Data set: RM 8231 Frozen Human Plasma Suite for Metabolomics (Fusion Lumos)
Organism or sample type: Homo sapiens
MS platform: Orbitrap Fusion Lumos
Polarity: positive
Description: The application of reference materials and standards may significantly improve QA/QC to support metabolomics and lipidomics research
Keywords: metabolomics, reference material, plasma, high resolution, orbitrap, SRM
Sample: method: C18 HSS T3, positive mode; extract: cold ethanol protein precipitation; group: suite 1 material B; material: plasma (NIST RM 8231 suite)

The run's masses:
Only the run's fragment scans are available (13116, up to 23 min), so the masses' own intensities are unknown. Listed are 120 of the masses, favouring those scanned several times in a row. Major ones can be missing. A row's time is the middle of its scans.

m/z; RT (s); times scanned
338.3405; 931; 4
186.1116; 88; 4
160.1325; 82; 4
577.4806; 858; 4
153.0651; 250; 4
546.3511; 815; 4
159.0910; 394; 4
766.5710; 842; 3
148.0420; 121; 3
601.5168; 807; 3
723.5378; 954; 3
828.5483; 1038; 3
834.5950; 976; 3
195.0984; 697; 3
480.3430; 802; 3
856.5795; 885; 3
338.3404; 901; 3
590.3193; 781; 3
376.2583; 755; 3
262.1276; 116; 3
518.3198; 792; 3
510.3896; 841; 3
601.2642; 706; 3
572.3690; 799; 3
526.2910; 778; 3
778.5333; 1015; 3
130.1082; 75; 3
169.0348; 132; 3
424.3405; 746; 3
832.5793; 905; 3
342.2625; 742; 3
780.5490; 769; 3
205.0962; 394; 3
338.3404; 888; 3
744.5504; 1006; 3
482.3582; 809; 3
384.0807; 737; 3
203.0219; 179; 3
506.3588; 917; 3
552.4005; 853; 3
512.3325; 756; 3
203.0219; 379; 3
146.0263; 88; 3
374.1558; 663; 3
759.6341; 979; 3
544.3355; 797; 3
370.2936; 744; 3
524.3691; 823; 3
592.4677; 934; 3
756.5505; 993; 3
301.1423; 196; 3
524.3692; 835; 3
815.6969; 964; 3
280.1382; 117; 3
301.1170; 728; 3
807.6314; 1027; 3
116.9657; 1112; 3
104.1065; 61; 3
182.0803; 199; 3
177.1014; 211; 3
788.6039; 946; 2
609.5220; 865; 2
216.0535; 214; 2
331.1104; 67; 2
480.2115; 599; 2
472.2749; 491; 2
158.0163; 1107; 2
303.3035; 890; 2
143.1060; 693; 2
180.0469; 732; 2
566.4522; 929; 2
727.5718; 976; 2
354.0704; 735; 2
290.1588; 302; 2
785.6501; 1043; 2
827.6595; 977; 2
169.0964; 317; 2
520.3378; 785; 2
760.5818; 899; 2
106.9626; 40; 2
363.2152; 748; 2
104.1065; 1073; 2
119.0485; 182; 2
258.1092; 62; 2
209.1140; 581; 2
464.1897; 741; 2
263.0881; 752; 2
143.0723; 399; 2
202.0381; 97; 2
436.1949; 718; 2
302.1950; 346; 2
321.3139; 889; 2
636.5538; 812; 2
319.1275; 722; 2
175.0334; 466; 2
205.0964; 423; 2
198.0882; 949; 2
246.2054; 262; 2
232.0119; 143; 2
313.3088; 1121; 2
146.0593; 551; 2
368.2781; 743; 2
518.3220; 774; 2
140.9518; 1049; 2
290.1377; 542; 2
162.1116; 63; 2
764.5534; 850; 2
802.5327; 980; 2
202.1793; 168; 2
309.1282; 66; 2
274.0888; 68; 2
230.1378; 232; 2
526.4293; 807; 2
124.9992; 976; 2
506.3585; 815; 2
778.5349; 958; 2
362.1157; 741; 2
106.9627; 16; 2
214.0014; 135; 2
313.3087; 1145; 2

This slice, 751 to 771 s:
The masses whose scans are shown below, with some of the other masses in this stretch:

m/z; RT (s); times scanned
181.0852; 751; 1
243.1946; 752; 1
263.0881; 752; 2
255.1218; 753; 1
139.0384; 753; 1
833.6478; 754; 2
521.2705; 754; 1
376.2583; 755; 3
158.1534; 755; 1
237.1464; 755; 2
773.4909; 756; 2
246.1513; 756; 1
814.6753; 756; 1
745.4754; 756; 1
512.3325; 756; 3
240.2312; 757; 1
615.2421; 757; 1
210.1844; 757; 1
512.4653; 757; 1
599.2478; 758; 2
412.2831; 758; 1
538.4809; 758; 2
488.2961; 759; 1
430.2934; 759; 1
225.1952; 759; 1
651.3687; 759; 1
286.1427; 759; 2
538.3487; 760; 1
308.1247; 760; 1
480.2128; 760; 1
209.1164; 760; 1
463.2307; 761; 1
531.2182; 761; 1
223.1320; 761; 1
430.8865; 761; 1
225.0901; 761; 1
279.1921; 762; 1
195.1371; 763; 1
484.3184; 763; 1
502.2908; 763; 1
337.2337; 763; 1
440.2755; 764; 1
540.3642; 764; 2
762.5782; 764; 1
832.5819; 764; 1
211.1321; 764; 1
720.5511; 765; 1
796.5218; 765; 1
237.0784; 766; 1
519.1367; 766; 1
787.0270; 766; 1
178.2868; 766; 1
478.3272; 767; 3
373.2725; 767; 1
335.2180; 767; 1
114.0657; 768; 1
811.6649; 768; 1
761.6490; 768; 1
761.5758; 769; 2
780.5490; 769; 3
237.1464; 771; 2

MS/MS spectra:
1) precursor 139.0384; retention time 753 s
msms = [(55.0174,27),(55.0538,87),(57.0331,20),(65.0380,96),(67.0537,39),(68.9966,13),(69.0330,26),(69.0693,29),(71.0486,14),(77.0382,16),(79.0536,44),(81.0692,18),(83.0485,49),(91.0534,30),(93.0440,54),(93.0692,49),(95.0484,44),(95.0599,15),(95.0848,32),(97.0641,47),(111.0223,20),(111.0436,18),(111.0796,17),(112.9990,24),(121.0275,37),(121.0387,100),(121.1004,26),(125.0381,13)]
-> The ion is C7H7O3+.

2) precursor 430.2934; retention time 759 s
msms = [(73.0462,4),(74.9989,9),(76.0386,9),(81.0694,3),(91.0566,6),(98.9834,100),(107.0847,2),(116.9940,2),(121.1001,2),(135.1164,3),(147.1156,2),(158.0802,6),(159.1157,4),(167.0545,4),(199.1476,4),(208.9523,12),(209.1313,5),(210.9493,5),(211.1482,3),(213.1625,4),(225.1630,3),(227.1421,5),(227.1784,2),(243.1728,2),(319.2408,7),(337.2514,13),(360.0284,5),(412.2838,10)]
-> The ion is C26H40NO4+. A better scan would help confirm this. Some main peaks are unassigned, so the spectrum may be mixed.

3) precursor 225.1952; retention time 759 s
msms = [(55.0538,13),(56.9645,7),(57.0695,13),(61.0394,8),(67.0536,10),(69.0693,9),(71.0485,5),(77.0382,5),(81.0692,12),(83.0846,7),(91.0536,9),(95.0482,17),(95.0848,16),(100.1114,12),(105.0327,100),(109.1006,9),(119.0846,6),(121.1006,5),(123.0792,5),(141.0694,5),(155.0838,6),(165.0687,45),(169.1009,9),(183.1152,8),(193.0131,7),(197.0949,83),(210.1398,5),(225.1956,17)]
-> [M+H]+ of C13H24N2O; a weak lead is Dicyclohexylurea, O=C(NC1CCCCC1)NC1CCCCC1 or something close to it. A better scan would help confirm this.
Peaks:
55.0538 C4H7+
57.0695 C4H9+
67.0536 C5H7+
69.0693 C5H9+
71.0485 C4H7O+
77.0382 C6H5+
81.0692 C6H9+
83.0846 C6H11+
91.0536 C7H7+
95.0482 C6H7O+
95.0848 C7H11+
100.1114 C6H14N+
105.0327 C7H5O+
109.1006 C8H13+
119.0846 C9H11+
121.1006 C9H13+
123.0792 C8H11O+
225.1956 C13H25N2O+ (precursor)
Chance of each structure for C13H24N2O [M+H]+:
Dicyclohexylurea, O=C(NC1CCCCC1)NC1CCCCC1: 0.23
something else: 0.77

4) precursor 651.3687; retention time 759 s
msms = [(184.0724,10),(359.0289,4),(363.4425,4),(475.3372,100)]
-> Best ion formula, uncertain: C33H56NaO11+. Class: Steroids and steroid derivatives.

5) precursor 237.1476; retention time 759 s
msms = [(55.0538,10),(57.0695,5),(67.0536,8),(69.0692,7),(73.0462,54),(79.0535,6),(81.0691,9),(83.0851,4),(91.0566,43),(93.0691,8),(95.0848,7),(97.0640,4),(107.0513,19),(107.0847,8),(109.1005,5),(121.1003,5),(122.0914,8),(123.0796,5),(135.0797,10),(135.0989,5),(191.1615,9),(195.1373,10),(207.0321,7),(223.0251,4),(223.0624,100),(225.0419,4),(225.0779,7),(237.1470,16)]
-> Likely formula C14H20O3 ([M+H]+, ion C14H21O3+). Some main peaks are unassigned, so the spectrum may be mixed.

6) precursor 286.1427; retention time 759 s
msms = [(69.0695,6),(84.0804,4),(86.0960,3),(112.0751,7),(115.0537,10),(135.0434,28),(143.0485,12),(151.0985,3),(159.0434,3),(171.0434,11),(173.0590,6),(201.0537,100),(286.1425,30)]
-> Neutral formula C17H19NO3 ([M+H]+); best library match Piperine, SMILES O=C(C=CC=Cc1ccc2c(c1)OCO2)N1CCCCC1. Regioisomers cannot be ruled out by MS2.
Peaks:
69.0695 C5H9+
84.0804 C5H10N+ tetrahydropyridinium (piperidine type)
86.0960 C5H12N+ (piece *N1CCCCC1)
112.0751 C6H10NO+ (piece *C(=O)N1CCCCC1)
115.0537 C9H7+
135.0434 C8H7O2+
143.0485 C10H7O+
159.0434 C10H7O2+
171.0434 C11H7O2+
173.0590 C11H9O2+ (piece *C=CC=Cc1ccc2c(c1)OCO2)
201.0537 C12H9O3+ (piece *C(=O)C=CC=Cc1ccc2c(c1)OCO2)
286.1425 C17H20NO3+ (precursor)

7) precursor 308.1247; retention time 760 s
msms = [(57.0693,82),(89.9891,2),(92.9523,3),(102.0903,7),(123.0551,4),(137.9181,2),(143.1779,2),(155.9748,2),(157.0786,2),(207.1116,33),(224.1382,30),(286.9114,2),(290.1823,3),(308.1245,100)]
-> Elutes with scan 6, and the two masses fit one molecule, C17H19NO3, as [M+H]+ there and [M+Na]+ here. Likely Piperine, O=C(C=CC=Cc1ccc2c(c1)OCO2)N1CCCCC1 (C17H19NO3, [M+Na]+).
Peaks:
57.0693 C4H9+
102.0903 C5H12NO+
308.1245 C17H19NNaO3+ (precursor)
Chance of each structure for C17H19NO3 [M+Na]+:
Piperine, O=C(C=CC=Cc1ccc2c(c1)OCO2)N1CCCCC1: 0.80
something else: 0.20

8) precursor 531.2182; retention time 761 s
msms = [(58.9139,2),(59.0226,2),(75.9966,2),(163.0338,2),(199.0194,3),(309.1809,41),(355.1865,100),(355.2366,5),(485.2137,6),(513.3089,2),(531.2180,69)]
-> Likely formula C26H36O10 ([M+Na]+, ion C26H36NaO10+).
Peaks:
309.1809 C19H26NaO2+
355.1865 C20H28NaO4+
531.2180 C26H36NaO10+ (precursor)

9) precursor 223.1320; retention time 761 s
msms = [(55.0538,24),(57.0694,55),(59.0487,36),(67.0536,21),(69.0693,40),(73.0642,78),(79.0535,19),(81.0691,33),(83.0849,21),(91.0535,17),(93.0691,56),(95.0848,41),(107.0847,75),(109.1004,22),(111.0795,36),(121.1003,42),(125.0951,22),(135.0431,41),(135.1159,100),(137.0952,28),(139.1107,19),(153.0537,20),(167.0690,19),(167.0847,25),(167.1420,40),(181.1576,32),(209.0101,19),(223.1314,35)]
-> Likely formula C13H18O3 ([M+H]+, ion C13H19O3+).
Peaks:
55.0538 C4H7+
57.0694 C4H9+
59.0487 C3H7O+
67.0536 C5H7+
69.0693 C5H9+
73.0642 C4H9O+
79.0535 C6H7+
81.0691 C6H9+
83.0849 C6H11+
91.0535 C7H7+
93.0691 C7H9+
95.0848 C7H11+
107.0847 C8H11+
109.1004 C8H13+
111.0795 C7H11O+
121.1003 C9H13+
125.0951 C8H13O+ loss of C5H6O2
135.0431 C8H7O2+ loss of C5H12O
135.1159 C10H15+ loss of C3H4O3
137.0952 C9H13O+ loss of C4H6O2
139.1107 C9H15O+ loss of C4H4O2
153.0537 C8H9O3+ loss of C5H10
167.0690 C9H11O3+ loss of C4H8
167.1420 C11H19O+ loss of C2O2
223.1314 C13H19O3+ (precursor)

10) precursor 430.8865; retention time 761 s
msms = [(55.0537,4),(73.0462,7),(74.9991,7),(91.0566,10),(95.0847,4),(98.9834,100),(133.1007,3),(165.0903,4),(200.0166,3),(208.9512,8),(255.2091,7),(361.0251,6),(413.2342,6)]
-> Likely inorganic or metal-containing ion. A better scan would help confirm this.

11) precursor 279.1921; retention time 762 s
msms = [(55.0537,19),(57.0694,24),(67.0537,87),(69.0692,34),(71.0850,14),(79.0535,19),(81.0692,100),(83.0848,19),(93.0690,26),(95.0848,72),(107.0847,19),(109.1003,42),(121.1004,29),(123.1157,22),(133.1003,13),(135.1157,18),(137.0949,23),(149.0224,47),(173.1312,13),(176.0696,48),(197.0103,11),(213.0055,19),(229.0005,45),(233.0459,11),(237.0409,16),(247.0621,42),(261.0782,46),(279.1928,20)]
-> Best ion formula, uncertain: C15H28NaO3+.
Peaks:
55.0537 C4H7+
57.0694 C4H9+
67.0537 C5H7+
69.0692 C5H9+
71.0850 C5H11+
79.0535 C6H7+
81.0692 C6H9+
83.0848 C6H11+
93.0690 C7H9+
95.0848 C7H11+
107.0847 C8H11+
109.1003 C8H13+
121.1004 C9H13+
123.1157 C9H15+
133.1003 C10H13+
135.1157 C10H15+
137.0949 C9H13O+
173.1312 C13H17+
279.1928 C15H28NaO3+ (precursor)

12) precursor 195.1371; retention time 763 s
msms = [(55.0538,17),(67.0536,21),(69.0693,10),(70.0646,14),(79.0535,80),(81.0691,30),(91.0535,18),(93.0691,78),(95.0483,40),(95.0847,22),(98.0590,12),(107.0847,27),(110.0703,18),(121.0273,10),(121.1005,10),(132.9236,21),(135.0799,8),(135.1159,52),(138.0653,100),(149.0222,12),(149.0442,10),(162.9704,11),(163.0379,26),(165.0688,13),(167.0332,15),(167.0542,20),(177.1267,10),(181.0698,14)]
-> Neutral losses: C2H4O2 to 135.1159. Low-mass fragments fit 138.0653 C6H8N3O+, 135.1159 C10H15+, 135.0799 C9H11O+, 121.1005 C9H13+, 107.0847 C8H11+, 95.0847 C7H11+, 95.0483 C6H7O+, 93.0691 C7H9+, 91.0535 C7H7+, 81.0691 C6H9+, 79.0535 C6H7+, 69.0693 C5H9+, 67.0536 C5H7+, 55.0538 C4H7+.

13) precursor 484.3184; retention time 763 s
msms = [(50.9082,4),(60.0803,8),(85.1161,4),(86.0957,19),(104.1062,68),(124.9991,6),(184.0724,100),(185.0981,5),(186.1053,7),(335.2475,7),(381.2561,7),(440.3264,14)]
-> Neutral losses: CO2 to 440.3264. Low-mass fragments fit 104.1062 C5H14NO+, 86.0957 C5H12N+, 60.0803 C3H10N+.

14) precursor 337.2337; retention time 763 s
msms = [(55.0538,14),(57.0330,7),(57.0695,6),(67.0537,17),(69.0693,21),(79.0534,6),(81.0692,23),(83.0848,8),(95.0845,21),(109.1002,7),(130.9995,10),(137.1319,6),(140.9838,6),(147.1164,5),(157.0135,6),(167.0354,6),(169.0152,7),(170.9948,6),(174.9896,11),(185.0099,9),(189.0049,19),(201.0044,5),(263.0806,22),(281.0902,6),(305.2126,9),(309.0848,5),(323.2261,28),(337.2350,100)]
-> Best ion formula, uncertain: C20H33O4+.

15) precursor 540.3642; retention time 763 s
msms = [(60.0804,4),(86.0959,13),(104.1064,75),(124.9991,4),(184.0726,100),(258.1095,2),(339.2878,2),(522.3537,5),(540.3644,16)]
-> Likely formula C26H54NO8P ([M+H]+, ion C26H55NO8P+).
Peaks:
86.0959 C5H12N+
104.1064 C5H14NO+
124.9991 C2H6O4P+
184.0726 C5H15NO4P+
540.3644 C26H55NO8P+ (precursor)

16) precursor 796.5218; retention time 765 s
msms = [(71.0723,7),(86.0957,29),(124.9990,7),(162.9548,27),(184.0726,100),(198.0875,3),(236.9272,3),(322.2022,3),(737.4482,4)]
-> A weak lead: PC 34:2, C42H80NO8P, [M+K]+. Another ion of the same compound would help confirm this.
Peaks:
86.0957 C5H12N+
162.9548 C2H5KO4P+
737.4482 C39H71KO8P+ loss of C3H9N

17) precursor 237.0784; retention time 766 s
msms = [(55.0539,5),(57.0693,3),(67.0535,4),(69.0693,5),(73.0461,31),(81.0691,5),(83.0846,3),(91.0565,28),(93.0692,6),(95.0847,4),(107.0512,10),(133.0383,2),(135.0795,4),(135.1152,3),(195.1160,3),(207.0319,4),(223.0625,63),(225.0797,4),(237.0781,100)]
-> Likely siloxane background ion.

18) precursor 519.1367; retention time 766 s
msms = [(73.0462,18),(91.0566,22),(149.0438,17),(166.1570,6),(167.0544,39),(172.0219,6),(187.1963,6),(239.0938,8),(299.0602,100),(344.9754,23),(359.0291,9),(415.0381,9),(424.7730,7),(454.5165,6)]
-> Likely siloxane background ion.

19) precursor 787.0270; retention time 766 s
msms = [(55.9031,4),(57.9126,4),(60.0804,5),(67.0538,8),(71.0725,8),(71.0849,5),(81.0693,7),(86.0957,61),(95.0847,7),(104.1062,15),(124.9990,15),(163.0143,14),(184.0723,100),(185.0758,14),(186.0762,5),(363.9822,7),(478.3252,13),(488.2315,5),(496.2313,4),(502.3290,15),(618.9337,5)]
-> Low-mass fragments fit 104.1062 C5H14NO+, 95.0847 C7H11+, 86.0957 C5H12N+, 81.0693 C6H9+, 71.0849 C5H11+, 67.0538 C5H7+, 60.0804 C3H10N+.

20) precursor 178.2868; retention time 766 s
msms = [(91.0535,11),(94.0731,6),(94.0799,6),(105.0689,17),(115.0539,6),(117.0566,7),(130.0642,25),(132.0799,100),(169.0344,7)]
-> Unknown.

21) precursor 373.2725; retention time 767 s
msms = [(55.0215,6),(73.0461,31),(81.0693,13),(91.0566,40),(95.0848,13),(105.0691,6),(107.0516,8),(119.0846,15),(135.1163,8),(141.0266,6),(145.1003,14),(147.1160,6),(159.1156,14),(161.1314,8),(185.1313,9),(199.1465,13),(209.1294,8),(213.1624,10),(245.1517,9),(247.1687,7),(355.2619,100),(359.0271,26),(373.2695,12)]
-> The ion is C24H37O3+.

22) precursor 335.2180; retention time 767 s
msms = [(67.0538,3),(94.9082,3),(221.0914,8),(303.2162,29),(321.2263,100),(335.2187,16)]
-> Best ion formula, uncertain: C18H32NaO4+. A better scan would help confirm this. Some main peaks are unassigned, so the spectrum may be mixed.

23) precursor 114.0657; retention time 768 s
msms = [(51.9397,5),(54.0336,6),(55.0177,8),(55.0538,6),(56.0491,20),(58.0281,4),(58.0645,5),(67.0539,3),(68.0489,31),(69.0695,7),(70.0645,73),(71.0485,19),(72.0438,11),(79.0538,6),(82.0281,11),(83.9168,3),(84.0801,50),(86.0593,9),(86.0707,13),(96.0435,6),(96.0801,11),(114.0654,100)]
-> Likely formula C4H7N3O ([M+H]+, ion C4H8N3O+).

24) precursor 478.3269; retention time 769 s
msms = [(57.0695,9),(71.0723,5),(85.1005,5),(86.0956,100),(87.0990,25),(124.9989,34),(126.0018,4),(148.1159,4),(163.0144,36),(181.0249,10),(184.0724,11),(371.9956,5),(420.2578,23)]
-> A weak lead: LPC 16:0, C24H50NO7P, [M+H-H2O]+.
Peaks:
57.0695 C4H9+
85.1005 C6H13+
86.0956 C5H12N+
124.9989 C2H6O4P+
163.0144 C5H8O4P+
181.0249 C5H10O5P+
184.0724 C5H15NO4P+

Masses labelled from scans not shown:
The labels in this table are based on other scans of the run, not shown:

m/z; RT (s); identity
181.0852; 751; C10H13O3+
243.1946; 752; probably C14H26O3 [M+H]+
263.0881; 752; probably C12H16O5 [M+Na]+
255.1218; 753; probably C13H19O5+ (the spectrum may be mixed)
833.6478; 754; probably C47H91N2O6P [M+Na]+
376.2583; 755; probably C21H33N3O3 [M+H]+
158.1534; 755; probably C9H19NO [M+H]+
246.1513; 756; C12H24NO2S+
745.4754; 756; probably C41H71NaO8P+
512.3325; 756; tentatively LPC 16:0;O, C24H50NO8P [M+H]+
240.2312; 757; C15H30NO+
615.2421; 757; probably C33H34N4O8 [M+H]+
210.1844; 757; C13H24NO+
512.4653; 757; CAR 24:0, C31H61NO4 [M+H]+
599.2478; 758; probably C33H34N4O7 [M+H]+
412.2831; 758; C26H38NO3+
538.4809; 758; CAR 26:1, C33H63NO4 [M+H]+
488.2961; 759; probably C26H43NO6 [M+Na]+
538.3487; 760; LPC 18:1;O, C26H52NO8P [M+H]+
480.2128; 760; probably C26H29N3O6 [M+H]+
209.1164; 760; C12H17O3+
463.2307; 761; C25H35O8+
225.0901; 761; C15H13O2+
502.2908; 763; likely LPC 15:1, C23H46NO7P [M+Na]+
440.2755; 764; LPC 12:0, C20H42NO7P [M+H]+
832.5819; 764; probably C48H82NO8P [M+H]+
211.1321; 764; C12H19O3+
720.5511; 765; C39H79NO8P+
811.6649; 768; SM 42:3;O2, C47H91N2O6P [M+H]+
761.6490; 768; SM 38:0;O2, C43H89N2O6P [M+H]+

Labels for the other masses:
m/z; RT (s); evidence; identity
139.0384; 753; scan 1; probably C7H7O3+
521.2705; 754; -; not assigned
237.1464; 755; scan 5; probably C14H20O3 [M+H]+ (the spectrum may be mixed)
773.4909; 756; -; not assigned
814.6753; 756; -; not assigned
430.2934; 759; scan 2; probably C26H40NO4+ (the spectrum may be mixed)
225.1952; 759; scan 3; tentatively Dicyclohexylurea or an isomer, C13H24N2O [M+H]+, usually a lab contaminant
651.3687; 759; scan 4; tentatively C33H56NaO11+
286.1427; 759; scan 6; putatively Piperine, C17H19NO3 [M+H]+
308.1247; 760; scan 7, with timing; probably [M+Na]+ of the molecule that gives 286.1427 (putatively Piperine)
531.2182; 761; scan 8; probably C26H36O10 [M+Na]+
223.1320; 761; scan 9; probably C13H18O3 [M+H]+
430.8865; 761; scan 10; probably an inorganic or metal-containing ion
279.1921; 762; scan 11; tentatively C15H28NaO3+
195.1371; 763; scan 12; not assigned
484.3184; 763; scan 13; not assigned
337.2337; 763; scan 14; tentatively C20H33O4+
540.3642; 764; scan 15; probably C26H54NO8P [M+H]+
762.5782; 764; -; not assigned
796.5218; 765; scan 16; tentatively PC 34:2, C42H80NO8P [M+K]+
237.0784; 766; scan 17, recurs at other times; probably a siloxane background ion (perhaps background, or a peak's tail)
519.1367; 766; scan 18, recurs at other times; probably a siloxane background ion (perhaps background, or a peak's tail)
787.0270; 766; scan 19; not assigned
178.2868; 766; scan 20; not assigned
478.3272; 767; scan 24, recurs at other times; tentatively LPC 16:0, C24H50NO7P [M+H-H2O]+ (perhaps background, or a peak's tail)
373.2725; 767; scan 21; probably C24H37O3+
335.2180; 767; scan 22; tentatively C18H32NaO4+ (the spectrum may be mixed)
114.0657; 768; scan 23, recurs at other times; probably C4H7N3O [M+H]+ (perhaps background, or a peak's tail)
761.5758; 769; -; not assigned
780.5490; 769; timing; probably [M+Na]+ of the molecule that gives 796.5218 (tentatively PC 34:2)
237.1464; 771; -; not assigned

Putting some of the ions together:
- At 759 s, 2 masses probably come from one molecule, putatively Piperine (C17H19NO3): 286.1427 [M+H]+ and 308.1247 [M+Na]+.
- At 765 s, 2 masses probably come from one molecule, tentatively PC 34:2 (C42H80NO8P): 796.5218 [M+K]+ and 780.5490 [M+Na]+.